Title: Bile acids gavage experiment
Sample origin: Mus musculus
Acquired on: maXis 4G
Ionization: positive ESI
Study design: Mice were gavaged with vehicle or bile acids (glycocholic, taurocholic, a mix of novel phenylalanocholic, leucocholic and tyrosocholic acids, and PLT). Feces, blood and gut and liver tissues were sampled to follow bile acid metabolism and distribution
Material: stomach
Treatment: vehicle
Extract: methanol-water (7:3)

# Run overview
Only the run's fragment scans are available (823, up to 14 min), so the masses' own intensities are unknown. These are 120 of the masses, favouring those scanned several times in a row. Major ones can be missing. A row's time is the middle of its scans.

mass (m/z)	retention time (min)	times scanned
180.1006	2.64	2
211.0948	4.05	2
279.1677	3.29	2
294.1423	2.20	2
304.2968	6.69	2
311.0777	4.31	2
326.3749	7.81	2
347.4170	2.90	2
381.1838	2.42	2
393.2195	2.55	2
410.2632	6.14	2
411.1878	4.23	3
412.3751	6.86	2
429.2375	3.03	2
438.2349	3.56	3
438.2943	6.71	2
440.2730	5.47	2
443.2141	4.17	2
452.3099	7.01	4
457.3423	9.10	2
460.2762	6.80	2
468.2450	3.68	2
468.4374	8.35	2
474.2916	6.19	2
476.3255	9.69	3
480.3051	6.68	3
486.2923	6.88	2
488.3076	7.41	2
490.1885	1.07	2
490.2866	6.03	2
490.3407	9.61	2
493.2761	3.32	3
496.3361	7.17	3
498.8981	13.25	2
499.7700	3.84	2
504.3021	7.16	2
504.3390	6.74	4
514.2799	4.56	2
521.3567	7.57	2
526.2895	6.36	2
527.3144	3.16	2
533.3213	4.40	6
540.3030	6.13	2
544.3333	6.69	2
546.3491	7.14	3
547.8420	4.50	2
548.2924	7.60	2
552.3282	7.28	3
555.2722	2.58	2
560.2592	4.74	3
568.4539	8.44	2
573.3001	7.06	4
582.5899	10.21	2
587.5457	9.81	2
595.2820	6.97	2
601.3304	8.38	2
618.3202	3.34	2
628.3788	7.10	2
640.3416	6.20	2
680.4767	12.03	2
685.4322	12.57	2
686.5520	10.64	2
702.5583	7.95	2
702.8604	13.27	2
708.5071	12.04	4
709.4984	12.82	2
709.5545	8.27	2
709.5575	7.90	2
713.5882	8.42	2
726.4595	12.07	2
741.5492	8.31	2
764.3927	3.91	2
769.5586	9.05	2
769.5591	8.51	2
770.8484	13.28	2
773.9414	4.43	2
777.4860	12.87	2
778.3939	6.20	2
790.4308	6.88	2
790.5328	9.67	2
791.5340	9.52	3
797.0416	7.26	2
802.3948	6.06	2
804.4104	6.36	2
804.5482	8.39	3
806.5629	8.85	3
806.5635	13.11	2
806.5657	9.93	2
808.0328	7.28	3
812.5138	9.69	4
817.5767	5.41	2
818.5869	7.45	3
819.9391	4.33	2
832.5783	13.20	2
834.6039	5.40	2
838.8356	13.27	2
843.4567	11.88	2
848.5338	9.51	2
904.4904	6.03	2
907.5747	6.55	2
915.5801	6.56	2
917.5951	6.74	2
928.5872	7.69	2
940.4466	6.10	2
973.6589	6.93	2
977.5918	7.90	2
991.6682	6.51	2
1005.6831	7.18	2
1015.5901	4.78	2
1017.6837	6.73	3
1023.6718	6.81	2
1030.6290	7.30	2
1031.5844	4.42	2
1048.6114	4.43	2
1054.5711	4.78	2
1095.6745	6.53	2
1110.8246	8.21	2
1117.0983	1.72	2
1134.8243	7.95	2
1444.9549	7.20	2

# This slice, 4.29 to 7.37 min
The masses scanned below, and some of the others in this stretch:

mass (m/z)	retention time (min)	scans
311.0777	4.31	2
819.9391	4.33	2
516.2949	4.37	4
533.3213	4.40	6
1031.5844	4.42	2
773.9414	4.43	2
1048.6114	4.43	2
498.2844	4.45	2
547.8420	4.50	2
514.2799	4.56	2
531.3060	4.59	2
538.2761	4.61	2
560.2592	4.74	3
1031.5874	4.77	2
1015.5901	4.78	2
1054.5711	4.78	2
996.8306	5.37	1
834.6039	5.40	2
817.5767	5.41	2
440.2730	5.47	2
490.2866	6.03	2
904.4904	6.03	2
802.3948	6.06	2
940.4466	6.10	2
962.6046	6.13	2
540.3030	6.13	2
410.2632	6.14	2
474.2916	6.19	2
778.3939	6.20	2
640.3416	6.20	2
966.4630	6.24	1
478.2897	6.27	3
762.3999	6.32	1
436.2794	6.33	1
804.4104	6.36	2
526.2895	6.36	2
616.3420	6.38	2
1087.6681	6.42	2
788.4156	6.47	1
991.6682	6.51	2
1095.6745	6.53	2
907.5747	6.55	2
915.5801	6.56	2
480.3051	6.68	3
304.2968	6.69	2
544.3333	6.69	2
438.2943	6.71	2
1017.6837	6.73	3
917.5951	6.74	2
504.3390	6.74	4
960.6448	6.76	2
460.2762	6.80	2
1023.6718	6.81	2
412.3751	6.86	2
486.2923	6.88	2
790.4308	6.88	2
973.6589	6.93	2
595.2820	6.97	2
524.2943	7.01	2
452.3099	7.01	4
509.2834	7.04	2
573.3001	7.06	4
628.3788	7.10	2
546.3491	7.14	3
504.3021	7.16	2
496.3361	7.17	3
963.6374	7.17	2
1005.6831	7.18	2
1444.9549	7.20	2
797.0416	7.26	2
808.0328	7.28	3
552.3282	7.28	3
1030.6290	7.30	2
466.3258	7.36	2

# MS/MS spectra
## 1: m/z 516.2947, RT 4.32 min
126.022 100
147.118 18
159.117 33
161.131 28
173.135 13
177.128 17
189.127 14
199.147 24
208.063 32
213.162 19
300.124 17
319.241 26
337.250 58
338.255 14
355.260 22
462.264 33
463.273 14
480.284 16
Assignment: Likely formula C26H45NO7S ([M+H]+, ion C26H46NO7S+). Class: Steroids and steroid derivatives.
Assigned peaks: 126.022 C2H8NO3S+; 159.117 C12H15+; 177.128 C12H17O+; 199.147 C15H19+; 208.063 C7H14NO4S+; 319.241 C24H31+; 463.273 C23H43O7S+

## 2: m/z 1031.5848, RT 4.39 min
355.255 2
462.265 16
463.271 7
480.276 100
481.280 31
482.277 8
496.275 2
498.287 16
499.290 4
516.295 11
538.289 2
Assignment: Composition C52H91N2O14S2+; not identified further. Class: Steroids and steroid derivatives.
Assigned peaks: 462.265 C29H36NO4+

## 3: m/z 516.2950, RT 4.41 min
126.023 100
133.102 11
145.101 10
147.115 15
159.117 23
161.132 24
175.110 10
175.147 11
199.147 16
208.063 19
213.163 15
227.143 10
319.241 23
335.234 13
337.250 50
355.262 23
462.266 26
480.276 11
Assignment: Composition C26H46NO7S+; not identified further. Class: Steroids and steroid derivatives.
Assigned peaks: 126.023 C2H8NO3S+; 133.102 C10H13+; 145.101 C11H13+; 159.117 C12H15+; 161.132 C12H17+; 227.143 C16H19O+; 319.241 C24H31+

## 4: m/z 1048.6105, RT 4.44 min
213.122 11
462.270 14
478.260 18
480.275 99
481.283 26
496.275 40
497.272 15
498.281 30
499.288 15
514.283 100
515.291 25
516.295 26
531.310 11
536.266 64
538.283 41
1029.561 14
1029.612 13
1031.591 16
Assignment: Comes out with scan 1, and the two masses fit one molecule, C26H45NO7S, as [M+H]+ there and [2M+NH4]+ here. So this ion is probably C52H94N3O14S2+.
Assigned peaks: 515.291 C32H39N2O4+; 1031.591 C52H91N2O14S2+

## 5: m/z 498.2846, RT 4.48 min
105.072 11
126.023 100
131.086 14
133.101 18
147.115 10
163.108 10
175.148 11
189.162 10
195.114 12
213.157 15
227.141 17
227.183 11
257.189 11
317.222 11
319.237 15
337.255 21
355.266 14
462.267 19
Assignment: Composition C26H44NO6S+; not identified further. Class: Steroids and steroid derivatives.
Assigned peaks: 126.023 C2H8NO3S+; 131.086 C10H11+; 133.101 C10H13+; 175.148 C13H19+; 227.183 C14H27S+; 257.189 C18H25O+; 355.266 C21H39O2S+; 462.267 C26H40NO4S+

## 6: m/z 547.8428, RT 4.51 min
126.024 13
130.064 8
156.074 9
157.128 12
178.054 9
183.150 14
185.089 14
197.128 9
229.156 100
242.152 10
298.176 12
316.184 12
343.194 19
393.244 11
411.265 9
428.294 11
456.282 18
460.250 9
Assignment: Not annotated.

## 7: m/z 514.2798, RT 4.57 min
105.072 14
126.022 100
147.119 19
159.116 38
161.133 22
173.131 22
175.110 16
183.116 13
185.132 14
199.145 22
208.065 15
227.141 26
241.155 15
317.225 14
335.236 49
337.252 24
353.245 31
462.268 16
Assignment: Composition C26H44NO7S+; not identified further.

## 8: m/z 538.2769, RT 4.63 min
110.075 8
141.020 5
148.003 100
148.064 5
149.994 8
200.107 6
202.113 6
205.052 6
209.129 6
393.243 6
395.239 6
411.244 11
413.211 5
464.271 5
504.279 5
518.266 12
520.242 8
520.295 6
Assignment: Composition C26H45NNaO7S+; not identified further. Class: Steroids and steroid derivatives.
Assigned peaks: 393.243 C21H38NaO3S+; 411.244 C22H37NO4S+•
Possible structures for C26H45NO7S [M+Na]+ (probability): 0.04 Taurocholic acid, CC(CCC(=O)NCCS(=O)(=O)O)C1CCC2C3C(O)CC4CC(O)CCC4(C)C3CC(O)C12C; 0.04 CC(CCC(=O)NCCS(=O)(=O)O)C1CCC2C3CC(O)C4CC(O)CCC4(C)C3CC(O)C12C; 0.03 taurohyocholic acid, CC(CCC(=O)NCCS(=O)(=O)O)C1CCC2C3C(O)C(O)C4CC(O)CCC4(C)C3CCC12C; 0.89 something else

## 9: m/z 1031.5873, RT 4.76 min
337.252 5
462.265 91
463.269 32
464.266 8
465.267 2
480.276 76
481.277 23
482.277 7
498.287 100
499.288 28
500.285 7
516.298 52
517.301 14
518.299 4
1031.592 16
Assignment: Composition C52H91N2O14S2+; not identified further. Class: Steroids and steroid derivatives.
Assigned peaks: 462.265 C29H36NO4+; 1031.592 precursor

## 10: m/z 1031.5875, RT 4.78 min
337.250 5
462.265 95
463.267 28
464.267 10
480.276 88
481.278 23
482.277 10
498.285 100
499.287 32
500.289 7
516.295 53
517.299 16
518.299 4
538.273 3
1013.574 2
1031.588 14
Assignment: Composition C52H91N2O14S2+; not identified further. Class: Steroids and steroid derivatives.
Assigned peaks: 337.250 C19H33N2O3+; 462.265 C29H36NO4+; 1031.588 precursor

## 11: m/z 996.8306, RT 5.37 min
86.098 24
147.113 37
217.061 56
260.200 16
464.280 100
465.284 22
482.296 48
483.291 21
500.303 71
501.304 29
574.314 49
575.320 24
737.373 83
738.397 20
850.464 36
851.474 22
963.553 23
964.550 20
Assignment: Small ions: 147.113 C6H15N2O2+.

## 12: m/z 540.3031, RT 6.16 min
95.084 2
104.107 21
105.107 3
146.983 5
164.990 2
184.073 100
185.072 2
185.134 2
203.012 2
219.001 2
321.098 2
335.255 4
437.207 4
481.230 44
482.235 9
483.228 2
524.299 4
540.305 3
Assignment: Composition C26H48NNaO7P+; not identified further. Class: Glycerophospholipids.
Assigned peaks: 104.107 C5H14NO+; 335.255 C19H36NaO3+; 540.305 precursor

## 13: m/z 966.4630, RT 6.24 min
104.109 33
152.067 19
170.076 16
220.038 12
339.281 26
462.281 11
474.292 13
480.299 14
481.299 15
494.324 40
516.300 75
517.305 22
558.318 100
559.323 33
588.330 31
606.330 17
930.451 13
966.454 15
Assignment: Mass differences fit 2 H2O to 930.451.

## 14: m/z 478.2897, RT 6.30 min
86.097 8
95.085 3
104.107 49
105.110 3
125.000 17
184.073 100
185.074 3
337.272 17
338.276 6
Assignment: Composition C23H45NO7P+; not identified further. Class: Glycerophospholipids.
Assigned peaks: 86.097 C5H12N+; 104.107 C5H14NO+; 125.000 C2H6O4P+; 184.073 C5H15NO4P+

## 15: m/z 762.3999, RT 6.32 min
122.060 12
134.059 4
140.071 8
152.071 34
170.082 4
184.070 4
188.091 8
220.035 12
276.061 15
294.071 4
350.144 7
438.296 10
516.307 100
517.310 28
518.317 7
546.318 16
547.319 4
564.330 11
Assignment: Small ions: 152.071 C8H10NO2+, 140.071 C7H10NO2+, 122.060 C7H8NO+.

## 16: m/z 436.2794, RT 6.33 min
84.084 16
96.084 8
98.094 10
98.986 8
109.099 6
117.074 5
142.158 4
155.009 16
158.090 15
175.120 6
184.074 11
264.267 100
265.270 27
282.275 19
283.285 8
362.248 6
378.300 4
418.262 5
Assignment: Tentative composition C21H43NO6P+. This scan alone may not settle the call.

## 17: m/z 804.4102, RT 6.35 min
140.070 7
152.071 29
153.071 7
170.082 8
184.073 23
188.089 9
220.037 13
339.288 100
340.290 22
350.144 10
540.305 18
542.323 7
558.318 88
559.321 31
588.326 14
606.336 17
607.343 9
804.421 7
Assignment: Small ions: 170.082 C8H12NO3+, 152.071 C8H10NO2+.

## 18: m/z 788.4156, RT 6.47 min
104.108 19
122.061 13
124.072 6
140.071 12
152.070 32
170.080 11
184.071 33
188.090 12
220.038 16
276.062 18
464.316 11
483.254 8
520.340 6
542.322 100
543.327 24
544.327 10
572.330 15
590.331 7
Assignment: Mass differences fit C12H20O10 to 464.316. Small ions: 140.071 C7H10NO2+, 122.061 C7H8NO+.

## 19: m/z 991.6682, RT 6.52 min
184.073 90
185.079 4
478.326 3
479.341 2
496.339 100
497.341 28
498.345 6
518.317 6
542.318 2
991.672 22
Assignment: Composition C48H101N2O14P2+; not identified further. Class: Glycerophospholipids.
Assigned peaks: 184.073 C5H15NO4P+; 991.672 precursor

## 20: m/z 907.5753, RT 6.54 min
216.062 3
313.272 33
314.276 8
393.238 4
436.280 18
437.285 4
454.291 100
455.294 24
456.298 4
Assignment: Composition C42H89N2O14P2+; not identified further. Class: Glycerophospholipids.
Assigned peaks: 393.238 C21H33N2O5+

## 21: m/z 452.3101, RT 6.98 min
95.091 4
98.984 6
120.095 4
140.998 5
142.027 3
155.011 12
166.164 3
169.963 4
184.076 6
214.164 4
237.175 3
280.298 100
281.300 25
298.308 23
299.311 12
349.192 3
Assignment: Composition C22H47NO6P+; not identified further. This scan alone may not settle the call.

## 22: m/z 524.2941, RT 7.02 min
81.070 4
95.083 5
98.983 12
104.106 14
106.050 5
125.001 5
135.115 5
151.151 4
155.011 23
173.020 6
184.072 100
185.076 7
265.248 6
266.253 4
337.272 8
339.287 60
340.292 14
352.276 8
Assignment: Likely the lipid LPS 18:1 (C24H46NO9P, [M+H]+). This scan alone may not settle the call.
Assigned peaks: 81.070 C6H9+; 98.983 H4O4P+; 104.106 C5H14NO+; 106.050 C3H8NO3+; 155.011 C3H8O5P+

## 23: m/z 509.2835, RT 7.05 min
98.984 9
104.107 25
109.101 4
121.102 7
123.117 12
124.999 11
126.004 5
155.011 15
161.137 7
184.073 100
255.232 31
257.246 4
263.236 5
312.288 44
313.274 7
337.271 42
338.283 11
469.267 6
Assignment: Small ions: 123.117 C9H15+, 121.102 C9H13+, 104.107 C5H14NO+. Possible markers: 104.107 (choline).

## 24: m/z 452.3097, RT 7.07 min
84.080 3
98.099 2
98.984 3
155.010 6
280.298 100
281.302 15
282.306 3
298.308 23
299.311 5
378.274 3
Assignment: Composition C22H47NO6P+; not identified further. This scan alone may not settle the call.

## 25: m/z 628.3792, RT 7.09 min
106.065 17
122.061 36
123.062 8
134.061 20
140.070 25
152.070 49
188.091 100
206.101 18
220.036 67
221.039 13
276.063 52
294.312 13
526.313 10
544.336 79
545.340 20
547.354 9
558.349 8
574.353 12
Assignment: Mass differences fit 3 H2O to 574.353. Small ions: 122.061 C7H8NO+, 106.065 C7H8N+.

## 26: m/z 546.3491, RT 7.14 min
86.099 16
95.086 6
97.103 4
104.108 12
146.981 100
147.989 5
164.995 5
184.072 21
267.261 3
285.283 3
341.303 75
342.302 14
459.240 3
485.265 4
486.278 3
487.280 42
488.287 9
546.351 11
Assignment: Likely the lipid LPC 18:0 (C26H54NO7P, [M+Na]+).
Assigned peaks: 95.086 C7H11+; 104.108 C5H14NO+; 146.981 C2H5NaO4P+; 487.280 C23H45NaO7P+; 546.351 precursor

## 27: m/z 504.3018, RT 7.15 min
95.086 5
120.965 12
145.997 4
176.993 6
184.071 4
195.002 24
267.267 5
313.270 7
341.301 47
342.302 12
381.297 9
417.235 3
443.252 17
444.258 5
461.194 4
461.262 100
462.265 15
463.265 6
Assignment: Composition C23H48NNaO7P+; not identified further. This scan alone may not settle the call.

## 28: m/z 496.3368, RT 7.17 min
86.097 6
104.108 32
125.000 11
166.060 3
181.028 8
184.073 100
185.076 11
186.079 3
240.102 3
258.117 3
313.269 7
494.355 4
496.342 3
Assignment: [M+H]+ of LPC 16:0, C24H50NO7P (rule-based lipid annotation). The spectrum gives chain length, not branching or attachment site.
Assigned peaks: 86.097 C5H12N+; 104.108 C5H14NO+; 125.000 C2H6O4P+; 184.073 C5H15NO4P+; 496.342 precursor

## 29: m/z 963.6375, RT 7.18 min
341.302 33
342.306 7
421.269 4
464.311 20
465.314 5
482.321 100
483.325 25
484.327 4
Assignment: Composition C46H97N2O14P2+; not identified further. Class: Glycerophospholipids.
Assigned peaks: 421.269 C23H37N2O5+

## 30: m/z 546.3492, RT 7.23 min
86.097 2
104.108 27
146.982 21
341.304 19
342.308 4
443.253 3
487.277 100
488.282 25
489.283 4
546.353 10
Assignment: [M+Na]+ of LPC 18:0, C26H54NO7P; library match, given at the level the spectrum supports. The spectrum gives chain length, not branching or attachment site. Belongs to lysophosphatidylcholine.
Assigned peaks: 86.097 C5H12N+; 104.108 C5H14NO+; 146.982 C2H5NaO4P+; 546.353 precursor

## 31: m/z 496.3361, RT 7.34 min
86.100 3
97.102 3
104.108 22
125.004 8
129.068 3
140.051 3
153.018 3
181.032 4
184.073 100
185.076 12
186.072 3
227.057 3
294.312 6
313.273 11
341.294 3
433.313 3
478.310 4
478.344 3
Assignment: Fragments are those of a lysophosphatidylcholine. Mass fits LPC 16:0, C24H50NO7P, as [M+H]+. Branching and the place of the chain on the backbone are not determined.
Assigned peaks: 184.073 C5H15NO4P+; 313.273 C19H37O3+

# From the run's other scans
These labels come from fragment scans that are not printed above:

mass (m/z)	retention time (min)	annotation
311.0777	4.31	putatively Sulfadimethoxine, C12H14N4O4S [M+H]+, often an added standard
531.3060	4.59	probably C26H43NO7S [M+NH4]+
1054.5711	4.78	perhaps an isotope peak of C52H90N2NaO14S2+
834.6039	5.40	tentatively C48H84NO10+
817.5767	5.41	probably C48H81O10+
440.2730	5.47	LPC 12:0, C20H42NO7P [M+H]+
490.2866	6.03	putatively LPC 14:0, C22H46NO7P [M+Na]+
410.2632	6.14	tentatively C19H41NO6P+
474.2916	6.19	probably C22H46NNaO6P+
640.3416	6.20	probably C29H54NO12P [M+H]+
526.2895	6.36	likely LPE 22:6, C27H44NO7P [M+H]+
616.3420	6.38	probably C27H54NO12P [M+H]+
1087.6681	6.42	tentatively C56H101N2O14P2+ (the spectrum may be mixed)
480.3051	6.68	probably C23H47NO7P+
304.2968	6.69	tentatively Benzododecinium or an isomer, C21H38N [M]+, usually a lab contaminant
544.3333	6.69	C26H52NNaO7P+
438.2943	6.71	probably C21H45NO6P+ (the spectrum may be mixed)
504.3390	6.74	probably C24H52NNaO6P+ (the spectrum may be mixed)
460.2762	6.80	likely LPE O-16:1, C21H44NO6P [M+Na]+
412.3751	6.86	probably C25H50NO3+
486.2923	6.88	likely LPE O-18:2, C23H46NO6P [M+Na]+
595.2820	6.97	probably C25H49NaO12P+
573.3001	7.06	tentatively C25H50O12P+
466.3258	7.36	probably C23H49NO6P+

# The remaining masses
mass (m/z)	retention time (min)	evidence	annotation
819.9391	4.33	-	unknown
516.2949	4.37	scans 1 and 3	probably C26H45NO7S [M+H]+
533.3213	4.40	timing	probably [M+NH4]+ of the molecule that gives 516.2949 (C26H45NO7S)
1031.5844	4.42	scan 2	C52H91N2O14S2+
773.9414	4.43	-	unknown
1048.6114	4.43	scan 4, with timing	probably [2M+NH4]+ of the molecule that gives 516.2949 (C26H45NO7S)
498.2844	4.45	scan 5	C26H44NO6S+
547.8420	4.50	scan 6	unknown
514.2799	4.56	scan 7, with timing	probably [M+H]+ of the molecule that gives 531.3060 (C26H43NO7S)
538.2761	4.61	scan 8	C26H45NNaO7S+
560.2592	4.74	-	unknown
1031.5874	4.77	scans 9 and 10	C52H91N2O14S2+
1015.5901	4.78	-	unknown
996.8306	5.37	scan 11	unknown
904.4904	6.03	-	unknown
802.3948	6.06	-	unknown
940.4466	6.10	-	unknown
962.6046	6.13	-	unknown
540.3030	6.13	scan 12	C26H48NNaO7P+
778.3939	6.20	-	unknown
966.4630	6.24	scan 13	unknown
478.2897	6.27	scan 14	C23H45NO7P+
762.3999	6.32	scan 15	unknown
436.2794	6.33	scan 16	tentatively C21H43NO6P+
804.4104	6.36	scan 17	unknown
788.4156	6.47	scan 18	unknown
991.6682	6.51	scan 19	C48H101N2O14P2+
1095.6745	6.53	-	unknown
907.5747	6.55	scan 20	C42H89N2O14P2+
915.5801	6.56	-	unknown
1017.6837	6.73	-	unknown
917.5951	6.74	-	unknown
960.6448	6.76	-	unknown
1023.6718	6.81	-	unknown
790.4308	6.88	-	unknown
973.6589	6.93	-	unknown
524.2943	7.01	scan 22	likely LPS 18:1, C24H46NO9P [M+H]+
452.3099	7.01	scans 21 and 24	probably C22H47NO6P+
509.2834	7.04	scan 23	unknown
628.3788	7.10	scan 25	unknown
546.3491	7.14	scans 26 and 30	likely LPC 18:0, C26H54NO7P [M+Na]+
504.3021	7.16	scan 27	probably C23H48NNaO7P+
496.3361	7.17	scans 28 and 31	LPC 16:0, C24H50NO7P [M+H]+
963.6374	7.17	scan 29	C46H97N2O14P2+
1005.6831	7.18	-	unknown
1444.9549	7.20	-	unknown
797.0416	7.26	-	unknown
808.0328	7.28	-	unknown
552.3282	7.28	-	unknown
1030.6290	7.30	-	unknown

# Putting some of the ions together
- At 4.37 min, 3 masses probably come from one molecule, C26H45NO7S: 516.2949 [M+H]+, 533.3213 [M+NH4]+ and 1048.6114 [2M+NH4]+.
- At 4.59 min, 2 masses probably come from one molecule, C26H43NO7S: 531.3060 [M+NH4]+ and 514.2799 [M+H]+.